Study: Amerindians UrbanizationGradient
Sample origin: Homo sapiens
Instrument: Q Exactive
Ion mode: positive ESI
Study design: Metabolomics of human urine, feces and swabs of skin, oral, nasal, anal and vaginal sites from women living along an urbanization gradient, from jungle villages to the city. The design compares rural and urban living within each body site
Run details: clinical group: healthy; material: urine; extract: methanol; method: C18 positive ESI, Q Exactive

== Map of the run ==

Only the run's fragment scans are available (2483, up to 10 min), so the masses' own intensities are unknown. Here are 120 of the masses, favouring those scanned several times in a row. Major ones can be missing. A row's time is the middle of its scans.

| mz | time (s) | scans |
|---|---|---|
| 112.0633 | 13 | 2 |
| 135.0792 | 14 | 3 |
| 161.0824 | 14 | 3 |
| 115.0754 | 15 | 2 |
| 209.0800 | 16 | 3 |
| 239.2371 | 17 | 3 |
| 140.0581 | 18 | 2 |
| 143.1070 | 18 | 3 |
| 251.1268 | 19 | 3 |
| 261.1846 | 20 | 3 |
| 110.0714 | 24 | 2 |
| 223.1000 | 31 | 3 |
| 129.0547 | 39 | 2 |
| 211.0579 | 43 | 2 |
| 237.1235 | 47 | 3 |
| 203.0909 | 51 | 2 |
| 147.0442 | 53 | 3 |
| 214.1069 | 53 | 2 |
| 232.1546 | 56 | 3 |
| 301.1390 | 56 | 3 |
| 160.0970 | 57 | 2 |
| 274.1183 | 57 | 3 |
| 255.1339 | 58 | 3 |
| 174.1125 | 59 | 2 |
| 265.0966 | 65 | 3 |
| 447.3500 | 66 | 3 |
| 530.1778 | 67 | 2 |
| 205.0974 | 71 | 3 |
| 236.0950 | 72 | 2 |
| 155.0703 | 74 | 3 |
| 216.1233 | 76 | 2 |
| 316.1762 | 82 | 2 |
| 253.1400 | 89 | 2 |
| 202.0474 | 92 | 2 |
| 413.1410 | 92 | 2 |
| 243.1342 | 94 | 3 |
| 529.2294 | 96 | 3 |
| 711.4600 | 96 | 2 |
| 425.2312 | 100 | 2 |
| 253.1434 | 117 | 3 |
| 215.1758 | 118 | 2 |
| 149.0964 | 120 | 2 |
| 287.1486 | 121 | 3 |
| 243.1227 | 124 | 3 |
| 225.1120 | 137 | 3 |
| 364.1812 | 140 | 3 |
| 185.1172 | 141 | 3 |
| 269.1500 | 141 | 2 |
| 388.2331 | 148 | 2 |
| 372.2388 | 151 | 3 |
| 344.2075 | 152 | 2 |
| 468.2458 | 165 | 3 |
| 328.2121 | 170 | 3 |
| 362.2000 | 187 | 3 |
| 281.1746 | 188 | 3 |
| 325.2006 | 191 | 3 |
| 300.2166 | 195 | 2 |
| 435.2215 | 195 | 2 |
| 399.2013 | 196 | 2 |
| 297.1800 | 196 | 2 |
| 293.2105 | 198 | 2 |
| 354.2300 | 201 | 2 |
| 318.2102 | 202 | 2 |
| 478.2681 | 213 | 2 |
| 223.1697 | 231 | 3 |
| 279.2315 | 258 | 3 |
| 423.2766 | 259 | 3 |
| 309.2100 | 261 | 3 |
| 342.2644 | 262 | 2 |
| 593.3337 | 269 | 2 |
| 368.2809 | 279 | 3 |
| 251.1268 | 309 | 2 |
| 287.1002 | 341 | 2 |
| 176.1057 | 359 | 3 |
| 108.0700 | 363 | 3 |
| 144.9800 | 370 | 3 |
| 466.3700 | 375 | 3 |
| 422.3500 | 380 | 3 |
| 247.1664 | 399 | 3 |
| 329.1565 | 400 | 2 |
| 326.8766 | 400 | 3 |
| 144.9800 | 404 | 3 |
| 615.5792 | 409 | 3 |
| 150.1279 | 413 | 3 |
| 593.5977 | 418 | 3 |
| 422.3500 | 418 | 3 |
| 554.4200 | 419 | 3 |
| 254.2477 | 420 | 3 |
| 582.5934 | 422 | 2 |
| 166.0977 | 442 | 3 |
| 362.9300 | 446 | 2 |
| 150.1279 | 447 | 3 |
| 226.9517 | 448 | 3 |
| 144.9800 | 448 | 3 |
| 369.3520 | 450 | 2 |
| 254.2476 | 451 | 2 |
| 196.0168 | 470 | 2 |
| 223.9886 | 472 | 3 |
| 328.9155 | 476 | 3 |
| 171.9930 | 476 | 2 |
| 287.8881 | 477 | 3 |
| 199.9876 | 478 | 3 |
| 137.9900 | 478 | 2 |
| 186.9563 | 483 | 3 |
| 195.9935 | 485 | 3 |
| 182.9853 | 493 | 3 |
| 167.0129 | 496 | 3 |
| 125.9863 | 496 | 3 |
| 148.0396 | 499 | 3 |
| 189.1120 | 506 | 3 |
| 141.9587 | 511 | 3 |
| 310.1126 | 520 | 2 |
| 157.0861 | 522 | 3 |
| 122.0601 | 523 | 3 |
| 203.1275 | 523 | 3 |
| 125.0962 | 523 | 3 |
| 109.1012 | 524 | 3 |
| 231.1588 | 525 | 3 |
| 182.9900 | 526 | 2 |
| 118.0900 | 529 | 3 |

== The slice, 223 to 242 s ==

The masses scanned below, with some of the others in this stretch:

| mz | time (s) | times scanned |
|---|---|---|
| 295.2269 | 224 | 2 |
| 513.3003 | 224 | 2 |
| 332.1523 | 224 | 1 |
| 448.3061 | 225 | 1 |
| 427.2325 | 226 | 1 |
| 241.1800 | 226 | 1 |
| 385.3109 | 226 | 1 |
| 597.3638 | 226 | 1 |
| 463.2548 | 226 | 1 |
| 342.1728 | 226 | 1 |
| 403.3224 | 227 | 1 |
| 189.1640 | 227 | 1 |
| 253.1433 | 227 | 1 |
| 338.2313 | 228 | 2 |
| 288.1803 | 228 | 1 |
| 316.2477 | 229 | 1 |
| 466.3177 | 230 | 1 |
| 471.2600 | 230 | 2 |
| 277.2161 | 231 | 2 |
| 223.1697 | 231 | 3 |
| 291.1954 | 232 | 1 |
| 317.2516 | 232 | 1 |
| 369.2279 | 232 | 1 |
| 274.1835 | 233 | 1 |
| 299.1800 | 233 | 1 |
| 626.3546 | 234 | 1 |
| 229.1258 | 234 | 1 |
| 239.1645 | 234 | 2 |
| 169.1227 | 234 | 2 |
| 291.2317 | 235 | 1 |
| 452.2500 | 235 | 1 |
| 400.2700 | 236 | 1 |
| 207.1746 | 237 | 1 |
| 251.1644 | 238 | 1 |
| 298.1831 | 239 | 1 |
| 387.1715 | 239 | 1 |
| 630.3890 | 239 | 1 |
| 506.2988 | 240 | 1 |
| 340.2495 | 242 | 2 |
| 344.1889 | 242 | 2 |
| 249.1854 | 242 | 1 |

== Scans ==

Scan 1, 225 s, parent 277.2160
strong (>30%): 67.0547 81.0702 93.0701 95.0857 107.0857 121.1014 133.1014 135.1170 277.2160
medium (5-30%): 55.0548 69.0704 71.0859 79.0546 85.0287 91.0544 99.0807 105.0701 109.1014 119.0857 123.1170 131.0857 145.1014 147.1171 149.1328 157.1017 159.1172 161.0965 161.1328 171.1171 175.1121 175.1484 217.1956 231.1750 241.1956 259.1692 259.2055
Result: Peaks explained: 135.1170 C10H15+, 95.0857 C7H11+, 93.0701 C7H9+, 81.0702 C6H9+. Ion formula C18H29O2+; adduct and structure open. Estimated probability 1.00.

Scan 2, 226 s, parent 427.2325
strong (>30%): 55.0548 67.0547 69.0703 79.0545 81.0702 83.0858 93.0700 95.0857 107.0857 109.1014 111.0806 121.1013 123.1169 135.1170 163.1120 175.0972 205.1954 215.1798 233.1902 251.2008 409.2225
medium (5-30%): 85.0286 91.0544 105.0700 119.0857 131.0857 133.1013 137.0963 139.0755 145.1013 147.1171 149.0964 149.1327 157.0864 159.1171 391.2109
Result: Neutral losses: H2O to 409.2225, 2 H2O to 391.2109, C6H8O6 to 251.2008. Likely formula C20H36O8 ([M+Na]+, ion C20H36NaO8+). A better scan would help confirm this. Estimated probability 0.80.

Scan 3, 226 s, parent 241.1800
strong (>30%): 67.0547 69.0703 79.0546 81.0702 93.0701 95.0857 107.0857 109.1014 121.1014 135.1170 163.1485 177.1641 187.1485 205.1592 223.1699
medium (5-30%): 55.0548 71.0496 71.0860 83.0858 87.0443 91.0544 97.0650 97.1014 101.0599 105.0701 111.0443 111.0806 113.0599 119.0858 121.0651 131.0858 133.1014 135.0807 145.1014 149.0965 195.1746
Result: Assigned product ions: 95.0857 C7H11+, 93.0701 C7H9+. Ion formula C14H25O3+; adduct and structure open. Estimated probability 0.99.

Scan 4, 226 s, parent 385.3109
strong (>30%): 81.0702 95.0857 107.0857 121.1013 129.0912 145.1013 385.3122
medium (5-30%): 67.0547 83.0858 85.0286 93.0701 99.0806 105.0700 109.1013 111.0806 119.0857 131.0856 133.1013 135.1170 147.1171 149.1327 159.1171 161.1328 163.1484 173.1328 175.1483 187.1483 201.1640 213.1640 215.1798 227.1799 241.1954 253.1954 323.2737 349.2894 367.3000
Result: Fragments: 107.0857 C8H11+, 95.0857 C7H11+, 81.0702 C6H9+. Ion formula C26H41O2+; adduct and structure open. Estimated probability 1.00. Class: Steroids and steroid derivatives.

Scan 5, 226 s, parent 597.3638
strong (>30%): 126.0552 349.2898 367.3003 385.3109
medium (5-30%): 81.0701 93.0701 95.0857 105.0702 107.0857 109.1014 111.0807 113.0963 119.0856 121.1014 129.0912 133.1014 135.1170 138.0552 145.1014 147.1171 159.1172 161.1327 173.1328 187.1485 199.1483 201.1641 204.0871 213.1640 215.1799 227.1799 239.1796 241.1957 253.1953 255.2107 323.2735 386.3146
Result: Peaks explained: 385.3109 C26H41O2+, 367.3003 C26H39O+, 253.1953 C19H25+, 129.0912 C7H13O2+. Best ion formula, uncertain: C32H53O10+. Estimated probability 0.81.

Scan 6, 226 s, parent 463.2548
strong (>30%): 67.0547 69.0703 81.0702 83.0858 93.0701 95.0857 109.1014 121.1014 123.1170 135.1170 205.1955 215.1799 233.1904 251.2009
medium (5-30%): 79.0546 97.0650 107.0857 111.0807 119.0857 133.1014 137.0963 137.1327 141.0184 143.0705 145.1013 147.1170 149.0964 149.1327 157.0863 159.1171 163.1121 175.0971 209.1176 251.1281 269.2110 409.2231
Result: Neutral losses: 3 H2O to 409.2231. Peaks explained: 251.2009 C16H27O2+, 233.1904 C16H25O+, 205.1955 C15H25+, 109.1014 C8H13+, 95.0857 C7H11+, 81.0702 C6H9+. Best ion formula, uncertain: C22H39O10+. Estimated probability 0.63.

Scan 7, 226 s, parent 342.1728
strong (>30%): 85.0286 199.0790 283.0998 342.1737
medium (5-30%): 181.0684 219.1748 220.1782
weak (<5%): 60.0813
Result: Neutral losses: C3H9N to 283.0998. By mass alone: 85.0286 C4H5O2+. Possible markers: 85.0286 (the acylcarnitine marker). Formula candidates: C17H28NO4S+ 0.28. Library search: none.

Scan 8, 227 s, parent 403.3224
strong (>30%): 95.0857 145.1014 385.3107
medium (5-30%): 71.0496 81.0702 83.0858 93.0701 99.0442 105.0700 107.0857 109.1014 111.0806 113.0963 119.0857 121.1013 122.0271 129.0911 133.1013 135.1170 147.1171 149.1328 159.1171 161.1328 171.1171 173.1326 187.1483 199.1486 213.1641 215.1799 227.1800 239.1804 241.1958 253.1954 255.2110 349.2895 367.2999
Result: Ion formula C26H43O3+; adduct and structure open. Estimated probability 1.00.

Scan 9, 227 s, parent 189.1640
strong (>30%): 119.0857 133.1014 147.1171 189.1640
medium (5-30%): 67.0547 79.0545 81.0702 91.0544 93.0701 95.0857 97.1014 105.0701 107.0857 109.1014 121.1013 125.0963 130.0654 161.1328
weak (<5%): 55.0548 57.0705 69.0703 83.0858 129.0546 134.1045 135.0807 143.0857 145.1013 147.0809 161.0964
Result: Ion formula C14H21+; adduct and structure open. Possibly formed in the source. Estimated probability 1.00.

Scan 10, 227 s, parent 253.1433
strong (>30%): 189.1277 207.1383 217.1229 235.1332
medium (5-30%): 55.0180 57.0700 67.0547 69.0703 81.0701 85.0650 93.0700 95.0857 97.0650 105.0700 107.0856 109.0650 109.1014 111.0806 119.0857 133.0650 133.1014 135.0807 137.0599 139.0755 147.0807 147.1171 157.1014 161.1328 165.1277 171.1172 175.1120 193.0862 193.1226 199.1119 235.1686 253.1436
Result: Fragments: 235.1332 C14H19O3+, 217.1229 C14H17O2+, 207.1383 C13H19O2+, 189.1277 C13H17O+. Ion formula C14H21O4+; adduct and structure open. Estimated probability 1.00.

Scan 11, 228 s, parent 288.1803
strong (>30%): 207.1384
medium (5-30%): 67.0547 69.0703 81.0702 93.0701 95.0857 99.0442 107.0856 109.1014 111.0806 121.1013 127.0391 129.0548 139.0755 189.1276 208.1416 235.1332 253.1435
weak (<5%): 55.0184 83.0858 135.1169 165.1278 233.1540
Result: Assigned product ions: 253.1435 C14H21O4+, 235.1332 C14H19O3+, 207.1384 C13H19O2+, 109.1014 C8H13+, 95.0857 C7H11+, 81.0702 C6H9+. Best ion formula, uncertain: C14H26NO5+. Estimated probability 0.63.

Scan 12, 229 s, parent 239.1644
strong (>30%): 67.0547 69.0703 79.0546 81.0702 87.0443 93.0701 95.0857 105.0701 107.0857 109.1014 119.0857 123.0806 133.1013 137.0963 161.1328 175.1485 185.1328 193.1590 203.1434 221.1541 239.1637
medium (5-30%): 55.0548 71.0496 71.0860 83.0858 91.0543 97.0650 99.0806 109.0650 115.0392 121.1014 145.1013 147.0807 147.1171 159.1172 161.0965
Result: Assigned product ions: 221.1541 C14H21O2+, 119.0857 C9H11+, 95.0857 C7H11+, 81.0702 C6H9+. Ion formula C14H23O3+; adduct and structure open. Estimated probability 0.99.

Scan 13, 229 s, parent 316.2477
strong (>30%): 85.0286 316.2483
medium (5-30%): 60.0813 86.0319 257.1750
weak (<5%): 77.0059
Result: Peaks explained: 257.1750 C14H25O4+, 85.0286 C4H5O2+, 60.0813 C3H10N+. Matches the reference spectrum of CAR 10:0: C17H33NO4, ion [M+H]+. The spectrum gives chain length, not branching or attachment site.

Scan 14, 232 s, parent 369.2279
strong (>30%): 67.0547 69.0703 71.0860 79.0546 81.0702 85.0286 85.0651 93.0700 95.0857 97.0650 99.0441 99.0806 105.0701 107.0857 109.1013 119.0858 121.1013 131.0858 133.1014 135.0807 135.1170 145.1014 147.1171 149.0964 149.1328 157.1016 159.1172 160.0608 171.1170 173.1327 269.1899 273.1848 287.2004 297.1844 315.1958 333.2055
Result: Assigned product ions: 333.2055 C20H29O4+, 107.0857 C8H11+, 81.0702 C6H9+. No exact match. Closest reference: a known compound, CC1CCC2(CO)C(C(=O)O)=CCCC2C1(C)CCC(CO)CCO ([M+H]+ 355.2479), shifted by +13.9793 (+O -H2). So [M+H]+ of C20H32O6. The formula is firmer than the structure.

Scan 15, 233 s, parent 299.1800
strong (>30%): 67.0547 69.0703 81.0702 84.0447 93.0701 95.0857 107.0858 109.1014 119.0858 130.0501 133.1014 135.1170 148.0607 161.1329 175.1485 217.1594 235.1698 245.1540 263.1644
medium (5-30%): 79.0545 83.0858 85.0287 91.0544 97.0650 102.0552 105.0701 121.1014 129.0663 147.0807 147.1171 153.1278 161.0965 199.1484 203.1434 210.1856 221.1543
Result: By mass alone: 119.0858 C9H11+, 107.0858 C8H11+, 95.0857 C7H11+, 81.0702 C6H9+, 69.0703 C5H9+. Formula: undetermined. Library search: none.

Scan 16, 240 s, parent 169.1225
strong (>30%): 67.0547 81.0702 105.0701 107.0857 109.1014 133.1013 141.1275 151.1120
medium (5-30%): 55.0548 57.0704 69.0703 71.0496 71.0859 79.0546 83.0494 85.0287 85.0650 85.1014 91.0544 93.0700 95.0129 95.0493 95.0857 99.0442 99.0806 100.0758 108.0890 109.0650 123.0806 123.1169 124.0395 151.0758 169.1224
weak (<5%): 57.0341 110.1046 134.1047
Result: Peaks explained: 141.1275 C9H17O+, 109.1014 C8H13+, 107.0857 C8H11+, 81.0702 C6H9+. Ion formula C10H17O2+; adduct and structure open. Estimated probability 1.00.

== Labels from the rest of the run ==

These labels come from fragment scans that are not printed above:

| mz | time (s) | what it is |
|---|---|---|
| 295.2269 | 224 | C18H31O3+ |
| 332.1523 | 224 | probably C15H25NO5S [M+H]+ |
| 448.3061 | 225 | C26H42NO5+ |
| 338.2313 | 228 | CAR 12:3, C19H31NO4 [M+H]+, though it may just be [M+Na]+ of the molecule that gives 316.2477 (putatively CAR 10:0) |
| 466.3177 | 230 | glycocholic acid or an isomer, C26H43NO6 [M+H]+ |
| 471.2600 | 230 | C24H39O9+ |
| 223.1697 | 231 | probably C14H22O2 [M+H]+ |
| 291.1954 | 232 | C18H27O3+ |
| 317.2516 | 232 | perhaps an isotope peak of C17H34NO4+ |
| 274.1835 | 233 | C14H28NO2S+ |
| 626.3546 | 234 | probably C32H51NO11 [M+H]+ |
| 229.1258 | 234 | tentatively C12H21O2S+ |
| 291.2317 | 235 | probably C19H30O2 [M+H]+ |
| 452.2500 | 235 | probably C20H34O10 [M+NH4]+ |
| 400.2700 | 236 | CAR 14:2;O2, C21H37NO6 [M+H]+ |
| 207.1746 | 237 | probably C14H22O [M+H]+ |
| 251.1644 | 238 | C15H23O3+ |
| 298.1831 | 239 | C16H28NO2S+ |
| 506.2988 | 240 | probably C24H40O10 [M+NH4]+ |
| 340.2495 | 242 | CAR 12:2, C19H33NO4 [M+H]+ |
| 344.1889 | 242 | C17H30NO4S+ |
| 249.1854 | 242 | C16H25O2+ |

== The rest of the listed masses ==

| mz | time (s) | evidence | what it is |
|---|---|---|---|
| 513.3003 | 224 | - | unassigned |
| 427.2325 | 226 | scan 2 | probably C20H36O8 [M+Na]+ |
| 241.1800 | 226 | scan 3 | C14H25O3+ |
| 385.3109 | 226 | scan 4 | C26H41O2+ |
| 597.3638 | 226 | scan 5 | tentatively C32H53O10+ |
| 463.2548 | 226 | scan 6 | tentatively C22H39O10+ |
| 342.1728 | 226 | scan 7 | unassigned |
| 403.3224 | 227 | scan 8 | C26H43O3+ |
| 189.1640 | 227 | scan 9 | C14H21+ |
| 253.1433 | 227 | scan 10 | C14H21O4+ |
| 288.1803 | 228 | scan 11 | tentatively C14H26NO5+ |
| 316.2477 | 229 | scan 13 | putatively CAR 10:0, C17H33NO4 [M+H]+ |
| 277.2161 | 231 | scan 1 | C18H29O2+ |
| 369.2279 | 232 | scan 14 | probably C20H32O6 [M+H]+ |
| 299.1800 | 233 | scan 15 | unassigned |
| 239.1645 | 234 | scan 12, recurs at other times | C14H23O3+ (perhaps background, or a peak's tail) |
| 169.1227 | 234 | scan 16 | C10H17O2+ |
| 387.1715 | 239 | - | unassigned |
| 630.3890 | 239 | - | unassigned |